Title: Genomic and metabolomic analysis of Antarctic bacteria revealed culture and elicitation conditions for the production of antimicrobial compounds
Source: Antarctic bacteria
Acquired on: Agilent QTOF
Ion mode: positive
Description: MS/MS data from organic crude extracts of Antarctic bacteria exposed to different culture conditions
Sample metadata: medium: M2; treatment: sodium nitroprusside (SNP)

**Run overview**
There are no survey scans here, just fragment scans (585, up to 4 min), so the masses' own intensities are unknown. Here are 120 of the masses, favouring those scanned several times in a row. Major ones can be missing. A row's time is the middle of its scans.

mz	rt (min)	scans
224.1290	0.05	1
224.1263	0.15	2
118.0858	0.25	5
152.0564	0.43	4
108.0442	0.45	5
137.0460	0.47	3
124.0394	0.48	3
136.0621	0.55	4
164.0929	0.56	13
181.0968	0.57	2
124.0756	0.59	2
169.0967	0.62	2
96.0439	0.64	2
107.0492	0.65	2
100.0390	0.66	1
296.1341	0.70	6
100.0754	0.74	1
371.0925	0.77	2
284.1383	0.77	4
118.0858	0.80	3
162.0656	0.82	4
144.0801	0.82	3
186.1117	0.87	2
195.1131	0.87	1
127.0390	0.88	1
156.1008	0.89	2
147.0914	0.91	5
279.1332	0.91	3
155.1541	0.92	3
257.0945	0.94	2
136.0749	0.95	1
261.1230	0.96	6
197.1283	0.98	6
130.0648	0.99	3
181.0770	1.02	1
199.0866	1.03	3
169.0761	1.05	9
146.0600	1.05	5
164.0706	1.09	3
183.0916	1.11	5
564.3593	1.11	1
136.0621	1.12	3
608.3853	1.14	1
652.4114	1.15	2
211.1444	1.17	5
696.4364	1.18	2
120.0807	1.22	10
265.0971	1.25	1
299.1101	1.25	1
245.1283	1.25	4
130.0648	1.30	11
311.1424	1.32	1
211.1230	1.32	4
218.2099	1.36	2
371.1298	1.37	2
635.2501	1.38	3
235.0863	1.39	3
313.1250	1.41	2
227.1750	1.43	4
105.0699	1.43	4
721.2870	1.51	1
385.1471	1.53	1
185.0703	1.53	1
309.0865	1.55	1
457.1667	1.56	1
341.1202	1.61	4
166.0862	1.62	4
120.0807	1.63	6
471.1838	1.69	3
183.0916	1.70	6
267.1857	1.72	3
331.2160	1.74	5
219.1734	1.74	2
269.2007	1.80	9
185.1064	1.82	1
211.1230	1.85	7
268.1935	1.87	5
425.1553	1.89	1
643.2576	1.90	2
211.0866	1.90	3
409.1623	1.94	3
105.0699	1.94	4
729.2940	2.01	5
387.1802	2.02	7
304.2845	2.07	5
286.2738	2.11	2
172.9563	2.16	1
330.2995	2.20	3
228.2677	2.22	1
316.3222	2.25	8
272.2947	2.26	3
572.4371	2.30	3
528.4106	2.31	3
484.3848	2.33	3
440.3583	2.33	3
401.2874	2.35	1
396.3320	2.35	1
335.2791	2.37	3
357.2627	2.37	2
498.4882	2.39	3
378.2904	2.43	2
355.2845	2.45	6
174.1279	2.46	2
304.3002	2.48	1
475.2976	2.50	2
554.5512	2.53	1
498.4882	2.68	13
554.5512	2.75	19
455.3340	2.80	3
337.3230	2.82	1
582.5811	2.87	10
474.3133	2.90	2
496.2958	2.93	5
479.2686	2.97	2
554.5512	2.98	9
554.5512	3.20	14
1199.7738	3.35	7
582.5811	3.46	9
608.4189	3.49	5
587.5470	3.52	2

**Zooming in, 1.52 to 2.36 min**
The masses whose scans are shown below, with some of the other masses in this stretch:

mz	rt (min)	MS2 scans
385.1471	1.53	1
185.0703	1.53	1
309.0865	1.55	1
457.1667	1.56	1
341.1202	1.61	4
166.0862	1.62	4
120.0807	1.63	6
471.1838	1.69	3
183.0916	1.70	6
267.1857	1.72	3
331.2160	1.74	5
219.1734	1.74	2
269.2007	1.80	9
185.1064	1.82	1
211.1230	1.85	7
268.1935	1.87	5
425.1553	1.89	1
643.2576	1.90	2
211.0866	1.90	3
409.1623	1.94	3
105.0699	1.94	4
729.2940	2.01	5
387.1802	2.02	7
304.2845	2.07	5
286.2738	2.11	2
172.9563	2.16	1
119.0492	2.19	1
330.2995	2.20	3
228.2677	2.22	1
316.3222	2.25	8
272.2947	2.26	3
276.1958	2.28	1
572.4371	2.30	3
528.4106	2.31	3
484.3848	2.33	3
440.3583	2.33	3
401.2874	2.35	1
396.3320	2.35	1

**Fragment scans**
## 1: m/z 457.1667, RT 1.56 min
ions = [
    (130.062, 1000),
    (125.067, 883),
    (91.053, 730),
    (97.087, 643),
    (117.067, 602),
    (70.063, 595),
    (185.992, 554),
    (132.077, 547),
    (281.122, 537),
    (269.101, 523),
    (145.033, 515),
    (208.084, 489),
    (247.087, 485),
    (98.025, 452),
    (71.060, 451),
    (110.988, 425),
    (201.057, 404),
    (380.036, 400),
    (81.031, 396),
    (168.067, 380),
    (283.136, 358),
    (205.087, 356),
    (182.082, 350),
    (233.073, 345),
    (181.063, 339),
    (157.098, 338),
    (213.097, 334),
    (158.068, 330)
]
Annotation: Fragments with one fitting formula: 71.060 C3H7N2+.

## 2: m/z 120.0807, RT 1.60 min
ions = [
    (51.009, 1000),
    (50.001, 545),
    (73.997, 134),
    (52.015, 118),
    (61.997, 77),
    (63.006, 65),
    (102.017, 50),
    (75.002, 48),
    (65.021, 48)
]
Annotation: Ion formula C8H10N+; adduct and structure open. Confidence 0.99.
Peaks: 50.001 = C3N+ (loss of C5H10)

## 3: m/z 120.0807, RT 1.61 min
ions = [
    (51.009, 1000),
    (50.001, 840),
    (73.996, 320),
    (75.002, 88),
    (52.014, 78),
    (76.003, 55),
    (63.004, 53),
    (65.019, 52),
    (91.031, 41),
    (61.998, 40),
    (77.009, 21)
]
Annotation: Ion formula C8H10N+; adduct and structure open. Confidence 0.99.
Peaks: 50.001 = C3N+ (loss of C5H10)

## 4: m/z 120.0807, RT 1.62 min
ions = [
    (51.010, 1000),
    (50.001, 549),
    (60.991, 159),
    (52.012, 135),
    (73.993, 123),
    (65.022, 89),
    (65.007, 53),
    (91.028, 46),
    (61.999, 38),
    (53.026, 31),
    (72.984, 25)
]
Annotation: Ion formula C8H10N+; adduct and structure open. Confidence 0.99.
Peaks: 50.001 = C3N+ (loss of C5H10)

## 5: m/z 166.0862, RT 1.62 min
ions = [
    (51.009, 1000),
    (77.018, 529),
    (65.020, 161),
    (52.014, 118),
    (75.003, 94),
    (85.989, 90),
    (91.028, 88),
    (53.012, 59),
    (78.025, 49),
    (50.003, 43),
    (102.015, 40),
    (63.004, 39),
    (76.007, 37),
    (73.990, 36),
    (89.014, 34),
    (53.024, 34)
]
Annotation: Likely formula C9H11NO2 ([M+H]+, ion C9H12NO2+). Confidence 0.91.
Peaks: 50.003 = C3N+
Candidates for C9H11NO2 [M+H]+, with the chance of each: 4-(Dimethylamino)benzoic acid, CN(C)c1ccc(C(=O)O)cc1, p=17% | Phenylalanine, NC(Cc1ccccc1)C(=O)O, p=11% | Methyl 2-(methylamino)benzoate, CNc1ccccc1C(=O)OC, p=3% | not listed, p=69%

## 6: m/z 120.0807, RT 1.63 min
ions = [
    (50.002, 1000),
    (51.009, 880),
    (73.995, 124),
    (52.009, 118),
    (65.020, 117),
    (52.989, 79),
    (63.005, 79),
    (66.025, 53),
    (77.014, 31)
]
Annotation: Ion formula C8H10N+; adduct and structure open. Confidence 0.99.
Peaks: 50.002 = C3N+ (loss of C5H10)

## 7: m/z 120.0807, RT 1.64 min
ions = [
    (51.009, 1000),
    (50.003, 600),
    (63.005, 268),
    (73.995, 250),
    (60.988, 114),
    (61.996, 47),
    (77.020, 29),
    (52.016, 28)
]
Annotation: Ion formula C8H10N+; adduct and structure open. Confidence 0.99.
Peaks: 50.003 = C3N+ (loss of C5H10)

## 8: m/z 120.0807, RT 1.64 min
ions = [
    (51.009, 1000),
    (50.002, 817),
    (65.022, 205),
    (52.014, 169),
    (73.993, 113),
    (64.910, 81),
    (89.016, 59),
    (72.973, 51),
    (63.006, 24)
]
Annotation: Ion formula C8H10N+; adduct and structure open. Confidence 0.99.
Peaks: 50.002 = C3N+ (loss of C5H10)

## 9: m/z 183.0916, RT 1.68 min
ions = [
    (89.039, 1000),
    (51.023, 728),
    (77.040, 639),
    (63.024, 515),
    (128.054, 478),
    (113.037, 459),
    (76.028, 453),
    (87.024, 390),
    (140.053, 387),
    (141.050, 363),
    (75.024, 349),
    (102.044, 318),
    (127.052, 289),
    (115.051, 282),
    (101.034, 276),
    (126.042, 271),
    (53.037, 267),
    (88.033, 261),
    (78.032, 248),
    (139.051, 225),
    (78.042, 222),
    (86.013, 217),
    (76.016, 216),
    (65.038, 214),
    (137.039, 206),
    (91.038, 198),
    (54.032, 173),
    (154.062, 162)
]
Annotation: Ion formula C12H11N2+; adduct and structure open. This scan alone may not settle the call. Much of the strong signal is not assigned to this ion.

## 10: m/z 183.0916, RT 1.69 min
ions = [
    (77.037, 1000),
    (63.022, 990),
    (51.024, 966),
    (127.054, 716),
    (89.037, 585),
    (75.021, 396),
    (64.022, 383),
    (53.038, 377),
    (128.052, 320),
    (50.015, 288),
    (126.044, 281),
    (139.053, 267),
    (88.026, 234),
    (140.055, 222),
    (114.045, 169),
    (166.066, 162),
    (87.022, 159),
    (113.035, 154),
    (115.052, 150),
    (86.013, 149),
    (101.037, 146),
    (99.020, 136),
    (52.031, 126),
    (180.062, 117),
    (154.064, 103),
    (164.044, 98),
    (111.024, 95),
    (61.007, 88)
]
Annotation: Likely formula C12H10N2 ([M+H]+, ion C12H11N2+). Confidence 0.96.
Peaks: 166.066 = C12H8N+ (loss of NH3) | 154.064 = C11H8N+ (loss of CH3N) | 139.053 = C11H7+ (loss of CH4N2) | 127.054 = C10H7+ (loss of C2H4N2) | 115.052 = C9H7+ (loss of C3H4N2) | 101.037 = C8H5+ (loss of C4H6N2) | 89.037 = C7H5+ (loss of C5H6N2) | 77.037 = C6H5+ | 63.022 = C5H3+ | 53.038 = C4H5+ | 51.024 = C4H3+
Candidates for C12H10N2 [M+H]+, with the chance of each: 5,10-dihydrophenazine, c1ccc2c(c1)Nc1ccccc1N2, p=7% | 9H-carbazol-3-amine, Nc1ccc2[nH]c3ccccc3c2c1, p=5% | not listed, p=88%

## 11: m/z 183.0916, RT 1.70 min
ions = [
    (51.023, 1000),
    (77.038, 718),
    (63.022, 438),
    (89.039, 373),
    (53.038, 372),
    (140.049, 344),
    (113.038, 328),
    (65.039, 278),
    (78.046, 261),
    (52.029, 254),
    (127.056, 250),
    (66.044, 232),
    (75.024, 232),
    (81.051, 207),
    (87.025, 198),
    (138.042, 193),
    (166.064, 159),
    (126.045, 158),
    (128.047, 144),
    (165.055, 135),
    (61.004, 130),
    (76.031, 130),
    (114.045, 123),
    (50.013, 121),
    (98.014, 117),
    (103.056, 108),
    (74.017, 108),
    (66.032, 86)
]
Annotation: Likely formula C12H10N2 ([M+H]+, ion C12H11N2+). Confidence 0.96.
Peaks: 166.064 = C12H8N+ (loss of NH3) | 140.049 = C10H6N+ (loss of C2H5N) | 113.038 = C9H5+ (loss of C3H6N2) | 89.039 = C7H5+ (loss of C5H6N2) | 77.038 = C6H5+ | 66.032 = C4H4N+ | 65.039 = C5H5+ | 63.022 = C5H3+ | 53.038 = C4H5+ | 51.023 = C4H3+
Candidates for C12H10N2 [M+H]+, with the chance of each: 5,10-dihydrophenazine, c1ccc2c(c1)Nc1ccccc1N2, p=7% | 9H-carbazol-3-amine, Nc1ccc2[nH]c3ccccc3c2c1, p=5% | not listed, p=88%

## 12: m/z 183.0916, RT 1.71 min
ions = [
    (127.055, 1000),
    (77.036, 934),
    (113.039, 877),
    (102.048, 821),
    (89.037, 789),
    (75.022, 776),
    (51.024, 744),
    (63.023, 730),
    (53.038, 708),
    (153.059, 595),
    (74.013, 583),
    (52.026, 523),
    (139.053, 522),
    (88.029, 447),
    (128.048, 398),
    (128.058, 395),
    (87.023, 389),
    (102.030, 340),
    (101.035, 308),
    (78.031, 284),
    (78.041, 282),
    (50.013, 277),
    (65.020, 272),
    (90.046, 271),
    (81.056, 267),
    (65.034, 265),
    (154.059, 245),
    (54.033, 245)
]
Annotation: Likely formula C12H10N2 ([M+H]+, ion C12H11N2+). Confidence 0.95.
Peaks: 139.053 = C11H7+ (loss of CH4N2) | 128.048 = C9H6N+ (loss of C3H5N) | 127.055 = C10H7+ (loss of C2H4N2) | 113.039 = C9H5+ (loss of C3H6N2) | 89.037 = C7H5+ (loss of C5H6N2) | 63.023 = C5H3+ | 54.033 = C3H4N+ | 53.038 = C4H5+ | 51.024 = C4H3+

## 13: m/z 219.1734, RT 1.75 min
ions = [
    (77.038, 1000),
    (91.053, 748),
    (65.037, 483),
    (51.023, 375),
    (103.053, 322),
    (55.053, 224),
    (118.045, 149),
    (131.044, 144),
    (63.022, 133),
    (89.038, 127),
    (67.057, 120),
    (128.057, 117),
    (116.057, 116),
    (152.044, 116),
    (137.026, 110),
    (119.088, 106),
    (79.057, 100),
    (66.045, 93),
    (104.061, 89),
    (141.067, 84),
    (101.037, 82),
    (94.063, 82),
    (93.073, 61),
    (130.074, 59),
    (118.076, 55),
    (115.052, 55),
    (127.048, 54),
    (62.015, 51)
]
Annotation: Ion formula C15H23O+; adduct and structure open. Confidence 0.99.
Peaks: 103.053 = C8H7+ | 91.053 = C7H7+ | 89.038 = C7H5+ | 77.038 = C6H5+ | 65.037 = C5H5+ | 63.022 = C5H3+ | 55.053 = C4H7+ | 51.023 = C4H3+

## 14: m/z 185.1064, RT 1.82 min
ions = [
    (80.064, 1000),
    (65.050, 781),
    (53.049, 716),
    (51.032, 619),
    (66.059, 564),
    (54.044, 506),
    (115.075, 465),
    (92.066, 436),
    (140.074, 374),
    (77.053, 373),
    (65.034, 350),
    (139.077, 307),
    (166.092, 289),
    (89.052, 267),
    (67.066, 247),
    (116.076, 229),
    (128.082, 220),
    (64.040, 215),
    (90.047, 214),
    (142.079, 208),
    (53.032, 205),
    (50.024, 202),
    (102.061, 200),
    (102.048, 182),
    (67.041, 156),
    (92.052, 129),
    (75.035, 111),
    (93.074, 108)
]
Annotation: Ion formula C12H13N2+; adduct and structure open. This scan alone may not settle the call. Much of the strong signal is not assigned to this ion.

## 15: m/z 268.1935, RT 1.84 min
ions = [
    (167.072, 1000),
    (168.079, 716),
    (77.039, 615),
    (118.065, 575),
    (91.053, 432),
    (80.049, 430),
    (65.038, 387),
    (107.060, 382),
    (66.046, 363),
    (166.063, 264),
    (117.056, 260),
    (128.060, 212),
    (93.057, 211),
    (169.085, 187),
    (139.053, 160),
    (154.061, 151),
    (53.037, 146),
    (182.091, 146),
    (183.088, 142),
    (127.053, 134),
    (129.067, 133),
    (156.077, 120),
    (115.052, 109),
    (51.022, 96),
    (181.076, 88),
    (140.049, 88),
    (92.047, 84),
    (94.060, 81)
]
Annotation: Fragments with one fitting formula: 77.039 C6H5+.

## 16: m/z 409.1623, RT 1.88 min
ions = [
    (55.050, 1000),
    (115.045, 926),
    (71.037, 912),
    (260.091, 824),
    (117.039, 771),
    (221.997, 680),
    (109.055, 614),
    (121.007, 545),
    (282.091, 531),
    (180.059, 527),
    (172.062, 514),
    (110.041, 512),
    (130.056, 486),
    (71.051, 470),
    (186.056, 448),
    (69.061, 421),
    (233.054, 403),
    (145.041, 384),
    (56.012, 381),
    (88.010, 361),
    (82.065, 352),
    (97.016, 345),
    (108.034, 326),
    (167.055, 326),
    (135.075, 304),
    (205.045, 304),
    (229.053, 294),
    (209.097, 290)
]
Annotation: Fragments with one fitting formula: 82.065 C5H8N+, 56.012 C2H2NO+.

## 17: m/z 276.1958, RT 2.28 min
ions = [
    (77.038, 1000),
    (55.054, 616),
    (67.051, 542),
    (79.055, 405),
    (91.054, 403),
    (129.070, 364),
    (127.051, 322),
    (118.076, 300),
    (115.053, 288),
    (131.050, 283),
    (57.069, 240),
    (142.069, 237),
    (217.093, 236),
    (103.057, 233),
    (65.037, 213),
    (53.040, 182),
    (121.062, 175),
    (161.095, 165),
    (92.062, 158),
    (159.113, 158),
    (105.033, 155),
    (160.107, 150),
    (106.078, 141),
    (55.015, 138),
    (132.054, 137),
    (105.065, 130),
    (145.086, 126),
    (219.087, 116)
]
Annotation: Ion formula probably C17H26NO2+. Confidence 0.63.
Peaks: 161.095 = C11H13O+ | 131.050 = C9H7O+ | 129.070 = C10H9+ | 115.053 = C9H7+ | 105.033 = C7H5O+ | 91.054 = C7H7+ | 79.055 = C6H7+ | 77.038 = C6H5+ | 65.037 = C5H5+ | 57.069 = C4H9+ | 55.054 = C4H7+ | 53.040 = C4H5+

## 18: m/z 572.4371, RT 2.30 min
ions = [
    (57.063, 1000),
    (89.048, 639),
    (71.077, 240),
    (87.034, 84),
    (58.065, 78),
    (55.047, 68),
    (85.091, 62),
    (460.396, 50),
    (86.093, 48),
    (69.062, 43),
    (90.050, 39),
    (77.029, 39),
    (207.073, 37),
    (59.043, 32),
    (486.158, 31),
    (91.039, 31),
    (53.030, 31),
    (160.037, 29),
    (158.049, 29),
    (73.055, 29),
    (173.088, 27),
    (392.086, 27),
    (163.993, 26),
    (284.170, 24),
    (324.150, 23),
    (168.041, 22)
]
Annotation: Ion formula C28H62NO10+; adduct and structure open. This scan alone may not settle the call. Much of the strong signal is not assigned to this ion.

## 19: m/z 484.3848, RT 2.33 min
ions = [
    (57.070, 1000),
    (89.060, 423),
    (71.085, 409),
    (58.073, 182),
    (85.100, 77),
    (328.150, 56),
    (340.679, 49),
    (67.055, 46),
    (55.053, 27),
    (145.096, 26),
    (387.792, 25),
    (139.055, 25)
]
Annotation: Likely formula C24H50O8 ([M+NH4]+, ion C24H54NO8+). Confidence 0.90. Likely class: Organooxygen compounds.
Peaks: 89.060 = C4H9O2+ | 85.100 = C6H13+ | 71.085 = C5H11+ | 67.055 = C5H7+ | 57.070 = C4H9+
Candidates for C24H50O8 [M+NH4]+, with the chance of each: CCCCCCCCCCOCCOCCOCCOCCOCCOCCOCCO, p=50% | CC(C)CCCCCCCOCCOCCOCCOCCOCCOCCOCCO, p=5% | CCCCCCCCOCCOCCOCCOCCOCCOCCOCCOCC, p=4% | not listed, p=41%

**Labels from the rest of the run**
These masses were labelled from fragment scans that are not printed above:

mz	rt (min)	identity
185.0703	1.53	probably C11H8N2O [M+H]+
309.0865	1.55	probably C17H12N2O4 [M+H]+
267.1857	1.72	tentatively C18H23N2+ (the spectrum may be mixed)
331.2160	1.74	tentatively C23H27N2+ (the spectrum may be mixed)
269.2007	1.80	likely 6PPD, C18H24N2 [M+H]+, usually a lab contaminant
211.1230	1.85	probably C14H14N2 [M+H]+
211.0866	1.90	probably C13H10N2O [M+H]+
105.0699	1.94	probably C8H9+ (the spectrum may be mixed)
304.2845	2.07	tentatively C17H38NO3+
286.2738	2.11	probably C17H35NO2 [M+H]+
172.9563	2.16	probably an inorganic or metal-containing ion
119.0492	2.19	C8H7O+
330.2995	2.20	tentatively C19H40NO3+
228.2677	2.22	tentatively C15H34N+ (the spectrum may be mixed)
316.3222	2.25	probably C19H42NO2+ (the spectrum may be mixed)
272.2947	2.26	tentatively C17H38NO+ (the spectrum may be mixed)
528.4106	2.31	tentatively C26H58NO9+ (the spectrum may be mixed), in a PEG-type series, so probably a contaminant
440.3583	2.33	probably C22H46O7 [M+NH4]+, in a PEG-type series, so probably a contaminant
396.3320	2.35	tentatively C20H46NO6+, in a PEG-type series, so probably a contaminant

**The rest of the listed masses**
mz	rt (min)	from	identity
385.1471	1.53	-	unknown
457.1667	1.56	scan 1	unknown
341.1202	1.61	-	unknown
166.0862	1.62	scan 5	probably C9H11NO2 [M+H]+
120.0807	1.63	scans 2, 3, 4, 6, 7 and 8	C8H10N+
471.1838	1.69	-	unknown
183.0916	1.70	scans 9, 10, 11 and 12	probably C12H10N2 [M+H]+
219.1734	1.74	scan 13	C15H23O+
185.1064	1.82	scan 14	probably C12H13N2+ (the spectrum may be mixed)
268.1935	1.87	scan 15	unknown
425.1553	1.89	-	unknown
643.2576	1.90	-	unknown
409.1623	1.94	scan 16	unknown
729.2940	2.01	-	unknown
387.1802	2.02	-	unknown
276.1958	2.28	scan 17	tentatively C17H26NO2+
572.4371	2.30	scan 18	probably C28H62NO10+ (the spectrum may be mixed), in a PEG-type series, so probably a contaminant
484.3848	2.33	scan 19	probably C24H50O8 [M+NH4]+, in a PEG-type series, so probably a contaminant
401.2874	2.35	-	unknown